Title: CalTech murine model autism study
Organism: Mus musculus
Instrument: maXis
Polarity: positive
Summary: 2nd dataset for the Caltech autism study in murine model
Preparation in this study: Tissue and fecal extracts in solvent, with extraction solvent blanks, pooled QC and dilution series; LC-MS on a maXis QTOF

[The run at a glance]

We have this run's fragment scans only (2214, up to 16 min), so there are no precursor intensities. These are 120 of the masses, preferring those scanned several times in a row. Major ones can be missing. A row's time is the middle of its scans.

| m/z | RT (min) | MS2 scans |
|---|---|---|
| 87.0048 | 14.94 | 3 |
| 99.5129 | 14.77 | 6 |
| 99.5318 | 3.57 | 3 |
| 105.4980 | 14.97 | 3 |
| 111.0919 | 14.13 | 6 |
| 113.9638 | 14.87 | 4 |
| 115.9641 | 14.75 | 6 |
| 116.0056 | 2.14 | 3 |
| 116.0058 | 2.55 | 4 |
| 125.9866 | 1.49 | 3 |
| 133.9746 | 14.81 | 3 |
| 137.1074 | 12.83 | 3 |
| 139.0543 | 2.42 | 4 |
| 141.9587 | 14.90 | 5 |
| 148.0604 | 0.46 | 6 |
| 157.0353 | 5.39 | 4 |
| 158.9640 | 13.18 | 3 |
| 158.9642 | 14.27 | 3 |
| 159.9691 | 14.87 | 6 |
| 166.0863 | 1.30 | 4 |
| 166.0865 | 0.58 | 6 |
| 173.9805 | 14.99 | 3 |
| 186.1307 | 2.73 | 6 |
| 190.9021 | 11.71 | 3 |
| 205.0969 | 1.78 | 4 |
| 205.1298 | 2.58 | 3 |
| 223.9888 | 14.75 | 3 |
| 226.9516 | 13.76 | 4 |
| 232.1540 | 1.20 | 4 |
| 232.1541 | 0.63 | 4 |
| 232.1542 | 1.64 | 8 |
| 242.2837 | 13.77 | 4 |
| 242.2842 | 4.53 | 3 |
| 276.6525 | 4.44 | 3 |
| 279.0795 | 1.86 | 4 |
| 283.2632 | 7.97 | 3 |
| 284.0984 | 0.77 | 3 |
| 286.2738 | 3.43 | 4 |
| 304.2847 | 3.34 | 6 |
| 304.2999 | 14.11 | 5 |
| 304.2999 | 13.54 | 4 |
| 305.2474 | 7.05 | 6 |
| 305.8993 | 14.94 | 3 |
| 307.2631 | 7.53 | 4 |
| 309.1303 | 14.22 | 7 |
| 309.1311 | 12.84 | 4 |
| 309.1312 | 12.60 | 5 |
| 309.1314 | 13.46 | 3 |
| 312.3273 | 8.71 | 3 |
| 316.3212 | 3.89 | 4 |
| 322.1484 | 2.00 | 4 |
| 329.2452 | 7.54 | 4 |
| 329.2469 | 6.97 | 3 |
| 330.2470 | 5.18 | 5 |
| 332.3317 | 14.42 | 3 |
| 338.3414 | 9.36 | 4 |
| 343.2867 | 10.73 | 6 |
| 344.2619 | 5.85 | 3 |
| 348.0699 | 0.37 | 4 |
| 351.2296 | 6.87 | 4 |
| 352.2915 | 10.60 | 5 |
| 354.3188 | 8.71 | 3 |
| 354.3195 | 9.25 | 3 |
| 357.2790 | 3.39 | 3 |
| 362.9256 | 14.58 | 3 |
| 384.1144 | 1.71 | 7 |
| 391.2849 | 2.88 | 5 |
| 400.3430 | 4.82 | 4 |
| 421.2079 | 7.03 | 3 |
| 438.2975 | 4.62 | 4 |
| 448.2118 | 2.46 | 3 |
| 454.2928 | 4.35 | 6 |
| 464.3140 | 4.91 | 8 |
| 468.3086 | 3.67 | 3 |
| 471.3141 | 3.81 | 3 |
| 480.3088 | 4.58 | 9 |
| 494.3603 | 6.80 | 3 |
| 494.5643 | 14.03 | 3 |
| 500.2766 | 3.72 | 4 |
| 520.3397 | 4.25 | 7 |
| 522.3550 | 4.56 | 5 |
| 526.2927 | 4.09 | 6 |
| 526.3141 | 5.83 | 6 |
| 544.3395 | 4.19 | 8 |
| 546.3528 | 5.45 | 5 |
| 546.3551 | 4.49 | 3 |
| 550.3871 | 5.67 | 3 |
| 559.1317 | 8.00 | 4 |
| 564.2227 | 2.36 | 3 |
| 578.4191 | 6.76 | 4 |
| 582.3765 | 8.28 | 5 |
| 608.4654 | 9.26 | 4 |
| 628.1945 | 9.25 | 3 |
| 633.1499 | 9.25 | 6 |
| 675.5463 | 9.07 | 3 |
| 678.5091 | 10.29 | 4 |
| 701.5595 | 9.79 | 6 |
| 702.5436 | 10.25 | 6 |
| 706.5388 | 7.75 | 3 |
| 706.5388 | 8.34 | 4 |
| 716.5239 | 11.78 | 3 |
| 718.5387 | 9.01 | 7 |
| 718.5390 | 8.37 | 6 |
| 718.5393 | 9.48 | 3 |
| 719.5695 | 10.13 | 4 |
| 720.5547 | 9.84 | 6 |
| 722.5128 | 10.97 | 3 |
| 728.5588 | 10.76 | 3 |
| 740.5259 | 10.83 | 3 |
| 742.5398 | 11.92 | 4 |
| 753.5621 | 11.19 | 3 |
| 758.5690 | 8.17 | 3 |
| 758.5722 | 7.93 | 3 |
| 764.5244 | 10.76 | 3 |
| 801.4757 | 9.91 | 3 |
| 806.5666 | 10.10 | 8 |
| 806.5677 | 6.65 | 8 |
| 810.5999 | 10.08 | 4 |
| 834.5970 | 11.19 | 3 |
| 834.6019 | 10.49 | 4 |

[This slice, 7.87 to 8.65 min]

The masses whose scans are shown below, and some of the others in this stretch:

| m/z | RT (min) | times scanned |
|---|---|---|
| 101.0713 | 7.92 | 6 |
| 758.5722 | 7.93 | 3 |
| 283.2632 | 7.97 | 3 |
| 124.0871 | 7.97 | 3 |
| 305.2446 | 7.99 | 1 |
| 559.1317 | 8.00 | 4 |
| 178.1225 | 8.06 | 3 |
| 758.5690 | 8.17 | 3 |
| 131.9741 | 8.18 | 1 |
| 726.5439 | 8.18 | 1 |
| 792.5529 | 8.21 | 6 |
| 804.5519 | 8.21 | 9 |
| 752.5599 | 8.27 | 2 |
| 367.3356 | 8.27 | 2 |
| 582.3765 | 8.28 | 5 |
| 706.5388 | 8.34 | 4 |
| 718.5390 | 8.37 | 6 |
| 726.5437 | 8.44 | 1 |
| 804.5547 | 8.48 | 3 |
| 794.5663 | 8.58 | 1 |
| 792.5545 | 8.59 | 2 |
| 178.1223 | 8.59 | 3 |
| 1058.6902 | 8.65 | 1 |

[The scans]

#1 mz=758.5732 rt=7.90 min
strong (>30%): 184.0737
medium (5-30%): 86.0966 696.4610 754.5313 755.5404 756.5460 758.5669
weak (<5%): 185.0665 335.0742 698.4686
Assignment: Fragments are those of a phosphatidylcholine. Mass fits PC 34:2, C42H80NO8P, as [M+H]+.
Peak assignments: 758.5669 C42H81NO8P+ precursor | 184.0737 C5H15NO4P+ | 86.0966 C5H12N+

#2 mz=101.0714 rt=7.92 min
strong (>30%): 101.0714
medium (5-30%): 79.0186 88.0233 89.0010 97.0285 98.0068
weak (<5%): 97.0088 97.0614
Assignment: Tentative composition C4H9N2O+. A better scan would help confirm this.

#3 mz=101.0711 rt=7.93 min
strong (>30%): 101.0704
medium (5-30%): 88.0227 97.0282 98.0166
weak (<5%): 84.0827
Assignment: Tentative composition C4H9N2O+.

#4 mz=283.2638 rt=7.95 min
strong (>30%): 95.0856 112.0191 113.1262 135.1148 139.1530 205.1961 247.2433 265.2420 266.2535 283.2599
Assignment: Tentative composition C18H35O2+. Some main peaks are unassigned, so the spectrum may be mixed.

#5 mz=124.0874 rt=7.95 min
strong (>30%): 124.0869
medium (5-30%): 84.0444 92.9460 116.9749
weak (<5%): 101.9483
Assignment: Tentative composition C6H10N3+.

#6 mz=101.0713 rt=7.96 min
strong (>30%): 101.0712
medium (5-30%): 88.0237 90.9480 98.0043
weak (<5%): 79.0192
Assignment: Ion formula C4H9N2O+; adduct and structure open. A better scan would help confirm this.

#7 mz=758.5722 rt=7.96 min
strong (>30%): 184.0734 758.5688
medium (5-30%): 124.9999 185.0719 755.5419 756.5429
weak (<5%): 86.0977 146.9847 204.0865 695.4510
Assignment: A weak lead: PC 34:2, C42H80NO8P, [M+H]+.
Peak assignments: 758.5688 C42H81NO8P+ precursor | 184.0734 C5H15NO4P+ | 124.9999 C2H6O4P+

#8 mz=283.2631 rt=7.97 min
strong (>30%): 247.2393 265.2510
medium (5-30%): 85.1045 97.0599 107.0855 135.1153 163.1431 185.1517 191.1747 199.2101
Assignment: Ion formula C18H35O2+; adduct and structure open.

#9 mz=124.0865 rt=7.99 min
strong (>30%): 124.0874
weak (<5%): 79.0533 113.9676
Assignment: Ion formula C6H10N3+; adduct and structure open. A better scan would help confirm this.

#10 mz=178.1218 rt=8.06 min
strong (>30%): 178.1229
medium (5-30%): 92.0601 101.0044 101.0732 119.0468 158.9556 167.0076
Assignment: Tentative composition C11H16NO+. A better scan would help confirm this.

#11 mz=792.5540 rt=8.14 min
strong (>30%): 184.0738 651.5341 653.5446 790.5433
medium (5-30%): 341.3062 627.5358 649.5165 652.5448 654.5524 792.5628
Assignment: Ion formula C45H79NO8P+; adduct and structure open.
Peak assignments: 652.5448 C39H75NO4P+ (C6H4O4 lost) | 651.5341 C43H71O4+ (C2H8NO4P lost) | 627.5358 C41H71O4+ (C4H8NO4P lost) | 341.3062 C21H41O3+ | 184.0738 C5H15NO4P+

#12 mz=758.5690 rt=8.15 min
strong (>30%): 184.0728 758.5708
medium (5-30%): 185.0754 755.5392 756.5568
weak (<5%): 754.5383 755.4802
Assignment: Lipid: PC 34:2 (C42H80NO8P, [M+H]+). Only the total of carbons and double bonds is known.
Peak assignments: 758.5708 C42H81NO8P+ precursor | 184.0728 C5H15NO4P+

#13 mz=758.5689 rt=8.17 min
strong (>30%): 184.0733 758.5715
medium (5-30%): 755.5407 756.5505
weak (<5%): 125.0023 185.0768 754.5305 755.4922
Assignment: PC 34:2, C42H80NO8P, [M+H]+; phosphatidylcholine by its class-specific fragments. Sum composition; the individual chains are not resolved.
Peak assignments: 758.5715 C42H81NO8P+ precursor | 184.0733 C5H15NO4P+

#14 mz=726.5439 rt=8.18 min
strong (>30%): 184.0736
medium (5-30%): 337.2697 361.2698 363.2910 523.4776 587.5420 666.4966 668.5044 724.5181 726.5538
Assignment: Tentative composition C41H77NO7P+.
Peak assignments: 668.5044 C38H71NO6P+ (C3H6O lost) | 666.4966 C39H71O6P+• | 587.5420 C39H71O3+ (C2H6NO4P lost) | 184.0736 C5H15NO4P+

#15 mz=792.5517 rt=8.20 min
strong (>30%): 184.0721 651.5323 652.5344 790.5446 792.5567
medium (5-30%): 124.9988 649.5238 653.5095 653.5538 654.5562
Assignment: Tentative composition C45H79NO8P+.
Peak assignments: 792.5567 C45H79NO8P+ precursor | 653.5538 C43H73O4+ (C2H6NO4P lost) | 651.5323 C43H71O4+ (C2H8NO4P lost) | 184.0721 C5H15NO4P+ | 124.9988 C2H6O4P+

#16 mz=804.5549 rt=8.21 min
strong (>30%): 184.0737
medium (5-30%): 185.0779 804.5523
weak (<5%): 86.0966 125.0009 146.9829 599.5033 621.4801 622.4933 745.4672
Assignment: Lipid PC 38:7 (C46H78NO8P, [M+H]+); chains and positions are not fixed.
Peak assignments: 804.5523 C46H79NO8P+ precursor | 184.0737 C5H15NO4P+ | 146.9829 C4H4O4P+

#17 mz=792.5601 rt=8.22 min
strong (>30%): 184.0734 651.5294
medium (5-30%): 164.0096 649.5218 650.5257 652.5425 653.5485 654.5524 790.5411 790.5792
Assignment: Tentative composition C45H79NO8P+. Class: Glycerophospholipids. A better scan would help confirm this.
Peak assignments: 653.5485 C43H73O4+ (C2H6NO4P lost) | 652.5425 C39H75NO4P+ (C6H4O4 lost) | 650.5257 C39H73NO4P+ (C6H6O4 lost) | 649.5218 C43H69O4+ | 184.0734 C5H15NO4P+ | 164.0096 C4H7NO4P+

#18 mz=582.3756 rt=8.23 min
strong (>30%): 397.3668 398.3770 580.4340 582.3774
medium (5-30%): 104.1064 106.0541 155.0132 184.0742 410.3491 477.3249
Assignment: A weak lead: LPS 22:0, C28H56NO9P, [M+H]+.
Peak assignments: 582.3774 C28H57NO9P+ precursor | 397.3668 C25H49O3+ (C3H8NO6P lost) | 104.1064 C5H14NO+

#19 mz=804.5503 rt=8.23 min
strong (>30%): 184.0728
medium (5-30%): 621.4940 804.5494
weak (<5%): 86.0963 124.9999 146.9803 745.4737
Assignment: Lipid PC 38:7 (C46H78NO8P, [M+H]+); chains and positions are not fixed.
Peak assignments: 804.5494 C46H79NO8P+ precursor | 184.0728 C5H15NO4P+

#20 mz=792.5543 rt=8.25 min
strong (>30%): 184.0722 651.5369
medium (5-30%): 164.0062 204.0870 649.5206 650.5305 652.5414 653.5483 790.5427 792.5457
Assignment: Tentative composition C45H79NO8P+. Class: Glycerophospholipids.
Peak assignments: 653.5483 C43H73O4+ (C2H6NO4P lost) | 651.5369 C43H71O4+ (C2H8NO4P lost) | 649.5206 C43H69O4+ | 204.0870 C8H14NO5+ | 184.0722 C5H15NO4P+

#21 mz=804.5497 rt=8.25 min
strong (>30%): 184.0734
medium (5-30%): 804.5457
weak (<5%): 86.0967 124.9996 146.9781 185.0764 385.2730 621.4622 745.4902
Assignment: Probably PC 38:7, C46H78NO8P, as [M+H]+. A better scan would help confirm this.
Peak assignments: 804.5457 C46H79NO8P+ precursor | 184.0734 C5H15NO4P+

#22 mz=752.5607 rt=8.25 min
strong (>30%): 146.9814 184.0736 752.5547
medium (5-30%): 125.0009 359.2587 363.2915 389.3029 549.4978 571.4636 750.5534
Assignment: Tentative composition C43H79NO7P+. Class: Glycerophospholipids.
Peak assignments: 752.5547 C43H79NO7P+ precursor | 549.4978 C32H70O4P+ | 389.3029 C25H41O3+ | 359.2587 C23H35O3+ | 184.0736 C5H15NO4P+

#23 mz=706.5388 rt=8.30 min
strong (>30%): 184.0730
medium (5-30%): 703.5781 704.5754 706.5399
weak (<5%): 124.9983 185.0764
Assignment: phosphatidylcholine; PC 30:0; C38H76NO8P; [M+H]+. Only the total of carbons and double bonds is known.
Peak assignments: 706.5399 C38H77NO8P+ precursor | 184.0730 C5H15NO4P+

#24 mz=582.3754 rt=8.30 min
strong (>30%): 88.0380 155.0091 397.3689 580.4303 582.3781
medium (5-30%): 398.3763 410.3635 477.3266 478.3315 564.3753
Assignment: A weak lead: LPS 22:0, C28H56NO9P, [M+H]+.
Peak assignments: 582.3781 C28H57NO9P+ precursor | 478.3315 C24H49NO6P+ (C4H8O3 lost) | 410.3635 C25H48NO3+ (C3H9O6P lost) | 397.3689 C25H49O3+ (C3H8NO6P lost) | 155.0091 C3H8O5P+ | 88.0380 C3H6NO2+

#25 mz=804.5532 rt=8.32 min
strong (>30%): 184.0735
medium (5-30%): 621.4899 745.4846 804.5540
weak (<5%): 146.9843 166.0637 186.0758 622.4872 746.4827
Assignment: Lipid PC 38:7 (C46H78NO8P, [M+H]+); chains and positions are not fixed.
Peak assignments: 804.5540 C46H79NO8P+ precursor | 184.0735 C5H15NO4P+

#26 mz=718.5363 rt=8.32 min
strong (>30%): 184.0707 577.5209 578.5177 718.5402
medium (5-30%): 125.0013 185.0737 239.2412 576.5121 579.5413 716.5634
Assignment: Ion formula C39H77NO8P+; adduct and structure open. Class: Glycerophospholipids.
Peak assignments: 718.5402 C39H77NO8P+ precursor | 577.5209 C37H69O4+ (C2H8NO4P lost) | 576.5121 C33H71NO4P+ (C6H6O4 lost)

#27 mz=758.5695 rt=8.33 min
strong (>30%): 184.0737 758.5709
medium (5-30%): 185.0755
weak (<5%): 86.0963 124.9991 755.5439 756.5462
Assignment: Lipid: PC 34:2 (C42H80NO8P, [M+H]+). Only the total of carbons and double bonds is known.
Peak assignments: 758.5709 C42H81NO8P+ precursor | 184.0737 C5H15NO4P+

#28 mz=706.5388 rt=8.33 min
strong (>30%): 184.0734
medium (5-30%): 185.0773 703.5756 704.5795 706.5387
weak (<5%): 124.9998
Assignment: Fragments are those of a phosphatidylcholine. Mass fits PC 30:0, C38H76NO8P, as [M+H]+.
Peak assignments: 706.5387 C38H77NO8P+ precursor | 184.0734 C5H15NO4P+

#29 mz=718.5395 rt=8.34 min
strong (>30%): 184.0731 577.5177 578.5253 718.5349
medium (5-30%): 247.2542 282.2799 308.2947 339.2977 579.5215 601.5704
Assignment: Ion formula C39H77NO8P+; adduct and structure open.
Peak assignments: 718.5349 C39H77NO8P+ precursor | 578.5253 C33H73NO4P+ (C6H4O4 lost) | 577.5177 C37H69O4+ (C2H8NO4P lost) | 308.2947 C20H38NO+ | 282.2799 C18H36NO+ | 184.0731 C5H15NO4P+

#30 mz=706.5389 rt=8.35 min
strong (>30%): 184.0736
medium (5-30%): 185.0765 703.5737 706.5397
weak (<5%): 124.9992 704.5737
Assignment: Fragments are those of a phosphatidylcholine. Mass fits PC 30:0, C38H76NO8P, as [M+H]+.
Peak assignments: 706.5397 C38H77NO8P+ precursor | 184.0736 C5H15NO4P+ | 124.9992 C2H6O4P+

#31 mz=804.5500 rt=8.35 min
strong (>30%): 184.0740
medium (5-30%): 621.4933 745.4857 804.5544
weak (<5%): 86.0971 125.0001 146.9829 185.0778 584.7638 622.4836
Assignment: Lipid PC 38:7 (C46H78NO8P, [M+H]+); chains and positions are not fixed.

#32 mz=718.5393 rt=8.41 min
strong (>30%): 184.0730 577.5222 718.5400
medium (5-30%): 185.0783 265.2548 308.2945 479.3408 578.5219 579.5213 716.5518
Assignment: Ion formula C39H77NO8P+; adduct and structure open. Class: Glycerophospholipids.
Peak assignments: 718.5400 C39H77NO8P+ precursor | 578.5219 C33H73NO4P+ (C6H4O4 lost) | 308.2945 C20H38NO+ | 184.0730 C5H15NO4P+

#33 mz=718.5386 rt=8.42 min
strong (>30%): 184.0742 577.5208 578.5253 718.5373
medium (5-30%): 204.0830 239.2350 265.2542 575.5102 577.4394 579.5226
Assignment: Ion formula C39H77NO8P+; adduct and structure open. Class: Glycerophospholipids.
Peak assignments: 718.5373 C39H77NO8P+ precursor | 578.5253 C33H73NO4P+ (C6H4O4 lost) | 577.5208 C37H69O4+ (C2H8NO4P lost) | 239.2350 C16H31O+

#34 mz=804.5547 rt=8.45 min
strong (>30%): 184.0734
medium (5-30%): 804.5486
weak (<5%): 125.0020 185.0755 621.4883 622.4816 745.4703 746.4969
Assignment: [M+H]+ of PC 38:7, C46H78NO8P (rule-based lipid annotation). Sum composition; the individual chains are not resolved.
Peak assignments: 804.5486 C46H79NO8P+ precursor | 184.0734 C5H15NO4P+

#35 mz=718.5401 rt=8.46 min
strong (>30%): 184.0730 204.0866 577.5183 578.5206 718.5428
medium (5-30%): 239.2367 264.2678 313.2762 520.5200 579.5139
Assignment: Ion formula C39H77NO8P+; adduct and structure open.
Peak assignments: 718.5428 C39H77NO8P+ precursor | 577.5183 C37H69O4+ (C2H8NO4P lost) | 313.2762 C22H35N+• | 264.2678 C18H34N+ | 239.2367 C16H31O+ | 204.0866 C8H14NO5+ | 184.0730 C5H15NO4P+

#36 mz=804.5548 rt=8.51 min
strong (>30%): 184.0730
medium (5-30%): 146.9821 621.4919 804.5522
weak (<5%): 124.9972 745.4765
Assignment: Lipid PC 38:7 (C46H78NO8P, [M+H]+); chains and positions are not fixed.
Peak assignments: 804.5522 C46H79NO8P+ precursor | 184.0730 C5H15NO4P+

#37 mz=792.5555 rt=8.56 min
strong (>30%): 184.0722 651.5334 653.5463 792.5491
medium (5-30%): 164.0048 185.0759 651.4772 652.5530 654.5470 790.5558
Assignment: Ion formula C45H79NO8P+; adduct and structure open. Class: Glycerophospholipids.
Peak assignments: 792.5491 C45H79NO8P+ precursor | 653.5463 C43H73O4+ (C2H6NO4P lost) | 651.5334 C43H71O4+ (C2H8NO4P lost) | 184.0722 C5H15NO4P+

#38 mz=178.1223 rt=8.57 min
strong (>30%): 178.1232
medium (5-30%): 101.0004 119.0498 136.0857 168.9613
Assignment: Ion formula C11H16NO+; adduct and structure open.
Peak assignments: 178.1232 C11H16NO+ precursor | 119.0498 C8H7O+ (C3H9N lost)

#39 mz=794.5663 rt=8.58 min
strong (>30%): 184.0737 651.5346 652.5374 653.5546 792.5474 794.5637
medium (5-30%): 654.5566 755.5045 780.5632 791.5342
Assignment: Tentative composition C45H81NO8P+. Class: Glycerophospholipids.
Peak assignments: 794.5637 C45H81NO8P+ precursor | 654.5566 C39H77NO4P+ (C6H4O4 lost) | 184.0737 C5H15NO4P+

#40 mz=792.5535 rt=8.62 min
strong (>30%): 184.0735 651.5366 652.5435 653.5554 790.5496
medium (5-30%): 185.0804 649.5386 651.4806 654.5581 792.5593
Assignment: Ion formula C45H79NO8P+; adduct and structure open.
Peak assignments: 792.5593 C45H79NO8P+ precursor | 652.5435 C39H75NO4P+ (C6H4O4 lost) | 651.5366 C43H71O4+ (C2H8NO4P lost) | 185.0804 C9H13O4+ | 184.0735 C5H15NO4P+

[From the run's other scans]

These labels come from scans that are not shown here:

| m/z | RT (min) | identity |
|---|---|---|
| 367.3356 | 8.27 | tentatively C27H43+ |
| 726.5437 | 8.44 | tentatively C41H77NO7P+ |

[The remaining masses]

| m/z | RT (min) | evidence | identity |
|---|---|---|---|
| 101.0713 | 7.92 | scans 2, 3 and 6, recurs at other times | tentatively C4H9N2O+ (perhaps background, or a peak's tail) |
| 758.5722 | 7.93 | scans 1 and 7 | PC 34:2, C42H80NO8P [M+H]+ |
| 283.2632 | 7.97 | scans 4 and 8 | tentatively C18H35O2+ (the spectrum may be mixed) |
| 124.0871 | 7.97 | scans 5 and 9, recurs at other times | tentatively C6H10N3+ (perhaps background, or a peak's tail) |
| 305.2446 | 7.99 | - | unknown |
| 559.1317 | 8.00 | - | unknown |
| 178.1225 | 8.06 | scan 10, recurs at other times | tentatively C11H16NO+ (perhaps background, or a peak's tail) |
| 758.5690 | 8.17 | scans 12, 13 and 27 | PC 34:2, C42H80NO8P [M+H]+ |
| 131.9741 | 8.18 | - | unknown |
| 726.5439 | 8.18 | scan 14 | tentatively C41H77NO7P+ |
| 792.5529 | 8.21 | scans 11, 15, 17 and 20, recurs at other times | C45H79NO8P+ (perhaps background, or a peak's tail) |
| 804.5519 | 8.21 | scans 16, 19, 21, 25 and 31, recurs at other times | PC 38:7, C46H78NO8P [M+H]+ (perhaps background, or a peak's tail) |
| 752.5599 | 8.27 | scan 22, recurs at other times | tentatively C43H79NO7P+ (perhaps background, or a peak's tail) |
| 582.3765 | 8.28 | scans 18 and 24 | tentatively LPS 22:0, C28H56NO9P [M+H]+ |
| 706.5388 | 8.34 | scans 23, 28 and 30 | PC 30:0, C38H76NO8P [M+H]+ |
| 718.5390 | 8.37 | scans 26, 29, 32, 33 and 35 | C39H77NO8P+ |
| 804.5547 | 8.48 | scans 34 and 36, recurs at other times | PC 38:7, C46H78NO8P [M+H]+ (perhaps background, or a peak's tail) |
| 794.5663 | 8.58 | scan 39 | tentatively C45H81NO8P+ |
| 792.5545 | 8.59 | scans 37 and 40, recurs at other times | C45H79NO8P+ (perhaps background, or a peak's tail) |
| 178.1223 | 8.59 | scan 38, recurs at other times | C11H16NO+ (perhaps background, or a peak's tail) |
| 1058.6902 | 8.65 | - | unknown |